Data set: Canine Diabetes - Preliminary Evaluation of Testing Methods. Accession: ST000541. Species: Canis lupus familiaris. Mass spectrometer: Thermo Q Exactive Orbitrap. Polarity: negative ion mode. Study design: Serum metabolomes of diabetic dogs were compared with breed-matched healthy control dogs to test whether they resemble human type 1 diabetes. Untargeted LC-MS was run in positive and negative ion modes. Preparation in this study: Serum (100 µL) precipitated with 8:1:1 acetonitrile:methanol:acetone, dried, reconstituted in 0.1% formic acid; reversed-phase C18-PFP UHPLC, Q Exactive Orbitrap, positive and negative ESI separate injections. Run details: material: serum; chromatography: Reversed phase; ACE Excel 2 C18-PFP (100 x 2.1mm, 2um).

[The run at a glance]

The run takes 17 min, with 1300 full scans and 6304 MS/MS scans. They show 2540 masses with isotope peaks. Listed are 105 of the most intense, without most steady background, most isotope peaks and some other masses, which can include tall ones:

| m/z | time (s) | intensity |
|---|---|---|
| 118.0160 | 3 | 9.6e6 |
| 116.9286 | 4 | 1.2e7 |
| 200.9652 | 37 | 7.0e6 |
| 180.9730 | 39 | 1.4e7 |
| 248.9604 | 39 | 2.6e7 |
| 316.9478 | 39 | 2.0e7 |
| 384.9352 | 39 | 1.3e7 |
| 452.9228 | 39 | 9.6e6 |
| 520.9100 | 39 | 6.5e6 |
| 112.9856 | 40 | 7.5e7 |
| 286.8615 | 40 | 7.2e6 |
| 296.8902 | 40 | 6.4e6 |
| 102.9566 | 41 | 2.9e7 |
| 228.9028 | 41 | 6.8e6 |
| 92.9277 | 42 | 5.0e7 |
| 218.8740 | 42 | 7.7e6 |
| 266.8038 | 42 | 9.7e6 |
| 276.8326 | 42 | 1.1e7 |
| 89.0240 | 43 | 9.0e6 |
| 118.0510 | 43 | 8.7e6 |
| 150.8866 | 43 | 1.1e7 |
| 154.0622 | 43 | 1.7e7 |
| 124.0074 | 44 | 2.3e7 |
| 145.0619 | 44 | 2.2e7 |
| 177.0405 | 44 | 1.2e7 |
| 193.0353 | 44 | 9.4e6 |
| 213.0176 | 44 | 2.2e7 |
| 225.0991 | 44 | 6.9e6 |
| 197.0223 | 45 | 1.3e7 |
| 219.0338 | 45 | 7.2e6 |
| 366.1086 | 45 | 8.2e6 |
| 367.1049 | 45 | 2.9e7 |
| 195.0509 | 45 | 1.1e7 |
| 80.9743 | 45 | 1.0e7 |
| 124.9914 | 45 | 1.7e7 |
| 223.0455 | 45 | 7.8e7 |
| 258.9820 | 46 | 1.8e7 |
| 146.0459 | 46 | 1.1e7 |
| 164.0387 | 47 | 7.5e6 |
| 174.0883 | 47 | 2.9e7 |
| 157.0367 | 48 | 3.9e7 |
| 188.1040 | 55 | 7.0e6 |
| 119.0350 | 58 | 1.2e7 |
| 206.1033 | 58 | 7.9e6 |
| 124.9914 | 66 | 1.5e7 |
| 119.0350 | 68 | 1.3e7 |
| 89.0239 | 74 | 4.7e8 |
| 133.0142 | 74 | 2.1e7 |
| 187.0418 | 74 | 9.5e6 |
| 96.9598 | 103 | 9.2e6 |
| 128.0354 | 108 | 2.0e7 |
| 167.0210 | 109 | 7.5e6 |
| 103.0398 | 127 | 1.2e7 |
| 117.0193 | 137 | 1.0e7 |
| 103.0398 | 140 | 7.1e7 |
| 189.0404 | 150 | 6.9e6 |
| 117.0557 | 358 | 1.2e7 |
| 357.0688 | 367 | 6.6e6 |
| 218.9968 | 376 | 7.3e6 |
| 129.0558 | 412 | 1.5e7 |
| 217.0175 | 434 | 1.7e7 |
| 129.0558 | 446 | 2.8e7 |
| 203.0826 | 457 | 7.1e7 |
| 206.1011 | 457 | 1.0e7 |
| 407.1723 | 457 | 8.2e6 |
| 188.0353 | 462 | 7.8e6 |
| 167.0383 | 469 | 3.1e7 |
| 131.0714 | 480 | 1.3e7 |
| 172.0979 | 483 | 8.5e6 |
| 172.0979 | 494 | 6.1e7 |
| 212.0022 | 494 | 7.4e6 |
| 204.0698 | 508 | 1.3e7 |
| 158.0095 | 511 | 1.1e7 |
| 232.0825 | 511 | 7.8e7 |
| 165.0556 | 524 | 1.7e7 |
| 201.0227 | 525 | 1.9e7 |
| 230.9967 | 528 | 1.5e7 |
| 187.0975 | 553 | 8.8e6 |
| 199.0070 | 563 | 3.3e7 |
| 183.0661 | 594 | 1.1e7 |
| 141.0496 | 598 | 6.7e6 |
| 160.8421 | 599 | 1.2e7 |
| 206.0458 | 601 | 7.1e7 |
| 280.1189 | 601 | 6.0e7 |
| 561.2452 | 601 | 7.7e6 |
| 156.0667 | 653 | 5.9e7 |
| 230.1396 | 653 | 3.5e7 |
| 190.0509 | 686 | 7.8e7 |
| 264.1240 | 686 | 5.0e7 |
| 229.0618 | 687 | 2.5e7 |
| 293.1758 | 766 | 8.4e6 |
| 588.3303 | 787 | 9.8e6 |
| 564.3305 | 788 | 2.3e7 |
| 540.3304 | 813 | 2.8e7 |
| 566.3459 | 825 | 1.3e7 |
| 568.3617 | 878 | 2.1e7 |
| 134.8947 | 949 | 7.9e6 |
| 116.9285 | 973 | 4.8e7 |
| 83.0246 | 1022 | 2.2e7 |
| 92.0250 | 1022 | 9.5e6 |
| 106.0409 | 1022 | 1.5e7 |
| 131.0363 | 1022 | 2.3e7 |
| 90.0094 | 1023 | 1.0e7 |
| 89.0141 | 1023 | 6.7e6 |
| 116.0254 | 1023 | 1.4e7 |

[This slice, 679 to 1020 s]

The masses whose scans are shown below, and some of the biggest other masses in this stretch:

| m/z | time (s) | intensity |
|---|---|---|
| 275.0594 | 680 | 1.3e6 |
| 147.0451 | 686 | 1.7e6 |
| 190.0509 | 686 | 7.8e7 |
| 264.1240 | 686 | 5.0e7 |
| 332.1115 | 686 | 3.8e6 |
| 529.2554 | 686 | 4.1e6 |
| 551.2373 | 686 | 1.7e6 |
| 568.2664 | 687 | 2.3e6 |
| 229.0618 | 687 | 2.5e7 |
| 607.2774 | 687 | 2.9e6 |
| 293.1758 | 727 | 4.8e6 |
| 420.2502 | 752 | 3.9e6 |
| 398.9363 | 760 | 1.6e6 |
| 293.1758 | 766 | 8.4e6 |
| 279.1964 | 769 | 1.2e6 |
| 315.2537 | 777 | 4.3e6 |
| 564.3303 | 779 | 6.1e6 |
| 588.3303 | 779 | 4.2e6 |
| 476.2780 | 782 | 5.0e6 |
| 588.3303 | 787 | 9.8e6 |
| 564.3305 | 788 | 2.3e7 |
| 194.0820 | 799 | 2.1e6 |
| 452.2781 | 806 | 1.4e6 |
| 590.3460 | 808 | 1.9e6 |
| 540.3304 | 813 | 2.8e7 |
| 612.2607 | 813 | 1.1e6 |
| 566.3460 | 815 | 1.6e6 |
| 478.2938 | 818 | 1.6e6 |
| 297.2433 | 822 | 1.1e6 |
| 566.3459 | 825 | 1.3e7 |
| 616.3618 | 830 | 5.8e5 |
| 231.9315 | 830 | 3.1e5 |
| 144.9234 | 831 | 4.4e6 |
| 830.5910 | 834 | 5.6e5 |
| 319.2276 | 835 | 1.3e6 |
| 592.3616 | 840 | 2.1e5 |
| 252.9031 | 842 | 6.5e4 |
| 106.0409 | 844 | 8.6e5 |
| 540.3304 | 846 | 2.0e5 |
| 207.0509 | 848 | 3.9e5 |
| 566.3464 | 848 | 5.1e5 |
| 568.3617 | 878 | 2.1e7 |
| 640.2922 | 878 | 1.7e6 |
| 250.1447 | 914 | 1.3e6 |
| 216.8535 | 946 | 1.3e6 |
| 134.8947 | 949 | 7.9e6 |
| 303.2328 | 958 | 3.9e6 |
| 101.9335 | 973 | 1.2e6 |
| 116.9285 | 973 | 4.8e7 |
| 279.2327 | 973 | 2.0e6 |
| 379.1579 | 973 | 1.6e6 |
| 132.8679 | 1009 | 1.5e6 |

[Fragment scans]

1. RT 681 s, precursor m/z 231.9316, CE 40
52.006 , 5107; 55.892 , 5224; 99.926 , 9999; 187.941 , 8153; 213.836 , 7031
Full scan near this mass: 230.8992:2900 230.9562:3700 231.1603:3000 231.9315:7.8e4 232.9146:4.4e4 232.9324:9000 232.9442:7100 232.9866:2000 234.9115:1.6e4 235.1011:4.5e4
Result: Likely inorganic or metal-containing ion. (p = 0.65)

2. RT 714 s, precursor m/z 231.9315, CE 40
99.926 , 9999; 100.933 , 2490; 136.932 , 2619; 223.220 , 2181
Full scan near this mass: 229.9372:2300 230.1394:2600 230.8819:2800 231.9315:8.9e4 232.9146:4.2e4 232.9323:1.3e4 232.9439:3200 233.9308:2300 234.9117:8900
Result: Likely inorganic or metal-containing ion. (p = 0.65)

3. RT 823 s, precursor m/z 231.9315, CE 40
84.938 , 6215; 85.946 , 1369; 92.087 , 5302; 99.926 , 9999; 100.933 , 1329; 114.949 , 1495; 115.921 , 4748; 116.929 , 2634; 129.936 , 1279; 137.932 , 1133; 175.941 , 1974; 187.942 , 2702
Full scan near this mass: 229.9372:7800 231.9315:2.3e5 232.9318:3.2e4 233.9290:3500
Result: Likely inorganic or metal-containing ion. (p = 0.80)

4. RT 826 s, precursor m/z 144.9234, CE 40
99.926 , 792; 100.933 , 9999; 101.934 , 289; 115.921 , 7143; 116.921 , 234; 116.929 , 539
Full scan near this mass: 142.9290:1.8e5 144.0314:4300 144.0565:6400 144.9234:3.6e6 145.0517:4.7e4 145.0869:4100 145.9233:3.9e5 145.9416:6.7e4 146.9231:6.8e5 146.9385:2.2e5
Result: Likely inorganic or metal-containing ion. (p = 0.80)

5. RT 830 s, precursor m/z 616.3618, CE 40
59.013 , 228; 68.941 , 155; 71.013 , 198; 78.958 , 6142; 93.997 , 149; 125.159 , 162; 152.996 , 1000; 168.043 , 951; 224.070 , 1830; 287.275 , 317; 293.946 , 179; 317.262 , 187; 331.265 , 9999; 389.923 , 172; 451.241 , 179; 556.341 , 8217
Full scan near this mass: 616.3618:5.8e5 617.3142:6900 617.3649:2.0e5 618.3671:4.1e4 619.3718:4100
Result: LPC 22:4, C30H54NO7P, [M+HCOO]-; lysophosphatidylcholine by its class-specific fragments.
Assigned peaks:
556.341: C29H51NO7P- (loss of C2H4O2)
331.265: C22H35O2-
224.070: C7H15NO5P-
168.043: C4H11NO4P-
152.996: C3H6O5P-
78.958: O3P-

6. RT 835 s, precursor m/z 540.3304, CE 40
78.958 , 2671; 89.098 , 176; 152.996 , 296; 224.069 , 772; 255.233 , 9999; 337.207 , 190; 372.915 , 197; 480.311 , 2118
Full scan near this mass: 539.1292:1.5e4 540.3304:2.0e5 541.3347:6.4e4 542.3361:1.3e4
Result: Lipid: LPC 16:0 (C24H50NO7P, [M+HCOO]-).
Assigned peaks:
480.311: C23H47NO7P- (loss of C2H4O2)
255.233: C16H31O2-
224.069: C7H15NO5P-
78.958: O3P-

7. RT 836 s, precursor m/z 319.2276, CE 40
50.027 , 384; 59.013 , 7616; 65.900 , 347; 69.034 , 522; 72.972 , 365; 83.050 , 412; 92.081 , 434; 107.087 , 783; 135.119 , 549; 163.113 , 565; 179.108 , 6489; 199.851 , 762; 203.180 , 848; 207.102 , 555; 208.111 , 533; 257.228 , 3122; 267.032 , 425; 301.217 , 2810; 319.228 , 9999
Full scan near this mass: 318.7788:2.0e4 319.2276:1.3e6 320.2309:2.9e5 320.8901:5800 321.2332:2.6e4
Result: A weak lead: FA 20:4;O, C20H32O3, [M-H]-. (p = 0.66).
Assigned peaks:
319.228: precursor
301.217: C20H29O2- (loss of H2O)
257.228: C19H29- (loss of CH2O3)
207.102: C12H15O3-
203.180: C15H23-
179.108: C11H15O2-
163.113: C11H15O-
135.119: C10H15-
107.087: C8H11-
83.050: C5H7O-
69.034: C4H5O-
59.013: C2H3O2-

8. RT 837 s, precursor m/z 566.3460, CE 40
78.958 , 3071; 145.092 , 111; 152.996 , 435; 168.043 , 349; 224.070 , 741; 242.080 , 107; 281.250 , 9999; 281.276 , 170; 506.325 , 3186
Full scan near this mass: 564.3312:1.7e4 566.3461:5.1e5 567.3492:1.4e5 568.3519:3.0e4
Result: Lipid: LPC 18:1 (C26H52NO7P, [M+HCOO]-).
Assigned peaks:
506.325: C25H49NO7P- (loss of C2H4O2)
281.250: C18H33O2-
224.070: C7H15NO5P-
152.996: C3H6O5P-
78.958: O3P-

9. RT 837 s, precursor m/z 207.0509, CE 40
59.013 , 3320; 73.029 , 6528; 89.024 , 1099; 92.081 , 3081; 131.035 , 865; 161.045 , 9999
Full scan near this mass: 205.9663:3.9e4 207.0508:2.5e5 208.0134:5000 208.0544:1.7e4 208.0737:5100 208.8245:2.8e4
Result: Composition C7H11O7-; not identified further. (p = 1.00).
Assigned peaks:
161.045: C6H9O5- (loss of CH2O2)
131.035: C5H7O4- (loss of C2H4O3)
89.024: C3H5O3-
73.029: C3H5O2-
59.013: C2H3O2-

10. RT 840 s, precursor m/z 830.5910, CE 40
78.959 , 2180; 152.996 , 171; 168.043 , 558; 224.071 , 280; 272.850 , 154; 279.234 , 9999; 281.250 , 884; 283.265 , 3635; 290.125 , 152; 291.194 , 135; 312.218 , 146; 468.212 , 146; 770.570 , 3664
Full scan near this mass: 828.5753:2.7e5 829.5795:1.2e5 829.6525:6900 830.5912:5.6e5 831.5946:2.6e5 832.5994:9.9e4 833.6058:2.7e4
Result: Fragments are those of a phosphatidylcholine. Mass fits PC 18:0_18:2, C44H84NO8P, as [M+HCOO]-.
Assigned peaks:
770.570: C43H81NO8P- (loss of C2H4O2)
283.265: C18H35O2-
281.250: C18H33O2-
279.234: C18H31O2-
168.043: C4H11NO4P-
78.959: O3P-

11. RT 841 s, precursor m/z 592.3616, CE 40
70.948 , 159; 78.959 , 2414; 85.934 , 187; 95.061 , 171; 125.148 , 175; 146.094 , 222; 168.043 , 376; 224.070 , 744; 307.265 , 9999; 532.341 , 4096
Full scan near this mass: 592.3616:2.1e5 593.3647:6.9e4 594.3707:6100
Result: [M+HCOO]- of LPC 20:2, C28H54NO7P (rule-based lipid annotation).
Assigned peaks:
532.341: C27H51NO7P- (loss of C2H4O2)
307.265: C20H35O2-
224.070: C7H15NO5P-
78.959: O3P-

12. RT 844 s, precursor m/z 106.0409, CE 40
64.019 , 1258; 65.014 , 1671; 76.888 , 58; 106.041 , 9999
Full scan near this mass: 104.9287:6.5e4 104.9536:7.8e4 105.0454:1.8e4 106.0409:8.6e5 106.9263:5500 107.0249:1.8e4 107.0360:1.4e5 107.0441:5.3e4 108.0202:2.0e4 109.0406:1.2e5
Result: Ion C5H4N3-, likely [M-H]- of C5H5N3; structure open. (p = 0.96).
Assigned peaks:
106.041: precursor
65.014: C3HN2- (loss of C2H3N)
64.019: C4H2N- (loss of CH2N2)

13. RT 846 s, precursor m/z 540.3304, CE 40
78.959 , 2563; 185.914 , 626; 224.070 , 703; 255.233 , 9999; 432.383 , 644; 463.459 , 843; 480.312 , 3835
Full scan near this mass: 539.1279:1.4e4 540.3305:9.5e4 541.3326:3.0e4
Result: Fragments are those of a lysophosphatidylcholine. Mass fits LPC 16:0, C24H50NO7P, as [M+HCOO]-.
Assigned peaks:
255.233: C16H31O2-
224.070: C7H15NO5P-
78.959: O3P-

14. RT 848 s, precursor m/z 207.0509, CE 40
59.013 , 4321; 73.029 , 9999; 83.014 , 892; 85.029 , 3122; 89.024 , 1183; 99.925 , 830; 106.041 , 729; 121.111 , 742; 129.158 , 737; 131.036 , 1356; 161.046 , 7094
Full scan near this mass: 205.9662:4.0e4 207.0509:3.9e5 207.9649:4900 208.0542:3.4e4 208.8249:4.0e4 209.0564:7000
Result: Composition C7H11O7-; not identified further. (p = 1.00).
Assigned peaks:
161.046: C6H9O5- (loss of CH2O2)
131.036: C5H7O4- (loss of C2H4O3)
89.024: C3H5O3-
85.029: C4H5O2-
83.014: C4H3O2-
73.029: C3H5O2-
59.013: C2H3O2-

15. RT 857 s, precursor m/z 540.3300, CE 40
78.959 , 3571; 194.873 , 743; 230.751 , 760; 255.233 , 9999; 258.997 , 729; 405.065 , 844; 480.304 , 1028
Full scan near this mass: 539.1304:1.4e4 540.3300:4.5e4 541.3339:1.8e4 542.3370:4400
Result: Probably LPC 16:0, C24H50NO7P, as [M+HCOO]-. (p = 0.76).
Assigned peaks:
255.233: C16H31O2-
78.959: O3P-

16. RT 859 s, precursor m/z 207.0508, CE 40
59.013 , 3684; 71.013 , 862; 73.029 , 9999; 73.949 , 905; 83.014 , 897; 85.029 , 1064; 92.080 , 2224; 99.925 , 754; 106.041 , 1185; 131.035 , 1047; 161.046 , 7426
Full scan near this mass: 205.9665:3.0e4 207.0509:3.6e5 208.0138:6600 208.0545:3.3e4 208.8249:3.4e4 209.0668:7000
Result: Composition C7H11O7-; not identified further. (p = 1.00).
Assigned peaks:
161.046: C6H9O5- (loss of CH2O2)
131.035: C5H7O4- (loss of C2H4O3)
85.029: C4H5O2-
83.014: C4H3O2-
73.029: C3H5O2-
71.013: C3H3O2-
59.013: C2H3O2-

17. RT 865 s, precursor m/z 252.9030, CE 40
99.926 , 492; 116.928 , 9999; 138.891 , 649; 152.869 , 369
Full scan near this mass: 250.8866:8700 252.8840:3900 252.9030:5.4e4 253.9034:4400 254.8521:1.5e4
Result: Likely inorganic or metal-containing ion. (p = 0.80)

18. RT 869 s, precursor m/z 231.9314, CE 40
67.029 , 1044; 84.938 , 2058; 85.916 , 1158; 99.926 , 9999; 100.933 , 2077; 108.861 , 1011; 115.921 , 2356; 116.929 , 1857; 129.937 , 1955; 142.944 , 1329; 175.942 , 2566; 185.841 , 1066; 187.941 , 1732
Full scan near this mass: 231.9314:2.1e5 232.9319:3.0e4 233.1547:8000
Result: Likely inorganic or metal-containing ion. (p = 0.80)

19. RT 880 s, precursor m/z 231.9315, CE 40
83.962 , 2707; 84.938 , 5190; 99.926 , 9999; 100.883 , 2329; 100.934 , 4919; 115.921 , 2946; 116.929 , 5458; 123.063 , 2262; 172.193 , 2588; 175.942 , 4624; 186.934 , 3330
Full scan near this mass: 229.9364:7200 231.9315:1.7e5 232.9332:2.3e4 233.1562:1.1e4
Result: Likely inorganic or metal-containing ion. (p = 0.80)

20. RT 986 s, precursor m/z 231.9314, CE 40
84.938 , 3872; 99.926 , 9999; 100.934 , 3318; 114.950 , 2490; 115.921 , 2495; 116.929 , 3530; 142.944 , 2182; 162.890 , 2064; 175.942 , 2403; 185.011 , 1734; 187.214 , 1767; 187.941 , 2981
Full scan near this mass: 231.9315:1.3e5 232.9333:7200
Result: Likely inorganic or metal-containing ion. (p = 0.80)

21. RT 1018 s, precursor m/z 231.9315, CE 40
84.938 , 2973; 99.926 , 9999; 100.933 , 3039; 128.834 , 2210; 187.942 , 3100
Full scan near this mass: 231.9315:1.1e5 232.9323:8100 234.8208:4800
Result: Likely inorganic or metal-containing ion. (p = 0.65)

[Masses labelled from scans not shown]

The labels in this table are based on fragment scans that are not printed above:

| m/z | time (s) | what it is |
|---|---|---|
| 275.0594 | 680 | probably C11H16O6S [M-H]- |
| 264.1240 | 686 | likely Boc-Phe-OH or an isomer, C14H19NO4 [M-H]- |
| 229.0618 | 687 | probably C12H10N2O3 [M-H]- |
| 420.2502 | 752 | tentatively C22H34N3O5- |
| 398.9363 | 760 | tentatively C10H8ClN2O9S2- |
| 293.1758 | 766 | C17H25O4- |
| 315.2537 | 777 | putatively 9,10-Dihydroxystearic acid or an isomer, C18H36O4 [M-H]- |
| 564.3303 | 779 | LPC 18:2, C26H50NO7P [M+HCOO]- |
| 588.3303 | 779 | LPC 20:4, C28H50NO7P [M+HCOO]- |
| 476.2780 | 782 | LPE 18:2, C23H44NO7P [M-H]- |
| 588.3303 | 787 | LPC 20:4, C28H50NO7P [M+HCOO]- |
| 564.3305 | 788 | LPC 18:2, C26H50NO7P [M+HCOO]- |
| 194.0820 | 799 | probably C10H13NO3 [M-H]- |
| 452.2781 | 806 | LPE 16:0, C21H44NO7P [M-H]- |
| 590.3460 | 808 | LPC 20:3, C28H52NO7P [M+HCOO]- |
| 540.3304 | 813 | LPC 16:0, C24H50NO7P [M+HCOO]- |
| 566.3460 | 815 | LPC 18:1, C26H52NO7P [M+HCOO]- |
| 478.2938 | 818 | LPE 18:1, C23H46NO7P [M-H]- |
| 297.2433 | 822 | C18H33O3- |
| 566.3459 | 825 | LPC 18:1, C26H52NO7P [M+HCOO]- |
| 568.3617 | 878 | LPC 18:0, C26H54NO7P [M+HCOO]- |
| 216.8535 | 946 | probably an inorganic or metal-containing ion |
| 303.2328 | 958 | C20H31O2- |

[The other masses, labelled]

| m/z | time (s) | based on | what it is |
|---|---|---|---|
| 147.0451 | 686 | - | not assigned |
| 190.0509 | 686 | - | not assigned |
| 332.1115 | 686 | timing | probably [M-H+HCOONa]- of the molecule that gives 264.1240 (likely Boc-Phe-OH or an isomer) |
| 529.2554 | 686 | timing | probably [2M-H]- of the molecule that gives 264.1240 (likely Boc-Phe-OH or an isomer) |
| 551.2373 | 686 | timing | probably [2M+Na-2H]- of the molecule that gives 264.1240 (likely Boc-Phe-OH or an isomer) |
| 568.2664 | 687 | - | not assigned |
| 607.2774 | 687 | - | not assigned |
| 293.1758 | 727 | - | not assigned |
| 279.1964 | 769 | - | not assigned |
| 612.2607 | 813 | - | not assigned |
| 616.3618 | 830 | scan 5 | LPC 22:4, C30H54NO7P [M+HCOO]- |
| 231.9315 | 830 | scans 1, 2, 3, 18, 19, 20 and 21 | probably an inorganic or metal-containing ion |
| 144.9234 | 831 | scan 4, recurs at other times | probably an inorganic or metal-containing ion (perhaps background, or a peak's tail) |
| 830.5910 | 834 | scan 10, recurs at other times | PC 18:0_18:2, C44H84NO8P [M+HCOO]- (perhaps background, or a peak's tail) |
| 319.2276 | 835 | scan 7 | tentatively FA 20:4;O, C20H32O3 [M-H]- |
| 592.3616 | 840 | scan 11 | LPC 20:2, C28H54NO7P [M+HCOO]- |
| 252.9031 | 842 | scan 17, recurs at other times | probably an inorganic or metal-containing ion (perhaps background, or a peak's tail) |
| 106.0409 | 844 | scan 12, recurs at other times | probably C5H5N3 [M-H]- (perhaps background, or a peak's tail) |
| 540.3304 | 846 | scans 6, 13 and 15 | LPC 16:0, C24H50NO7P [M+HCOO]- |
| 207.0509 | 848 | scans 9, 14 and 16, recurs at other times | C7H11O7- (perhaps background, or a peak's tail) |
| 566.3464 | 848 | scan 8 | LPC 18:1, C26H52NO7P [M+HCOO]- |
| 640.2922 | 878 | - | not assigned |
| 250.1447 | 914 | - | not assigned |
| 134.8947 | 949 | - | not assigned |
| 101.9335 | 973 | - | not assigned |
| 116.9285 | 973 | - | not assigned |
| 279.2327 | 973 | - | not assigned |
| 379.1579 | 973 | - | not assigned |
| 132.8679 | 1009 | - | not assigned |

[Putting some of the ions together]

- At 686 s, 4 masses probably come from one molecule, likely Boc-Phe-OH or an isomer (C14H19NO4): 264.1240 [M-H]-, 332.1115 [M-H+HCOONa]-, 529.2554 [2M-H]- and 551.2373 [2M+Na-2H]-.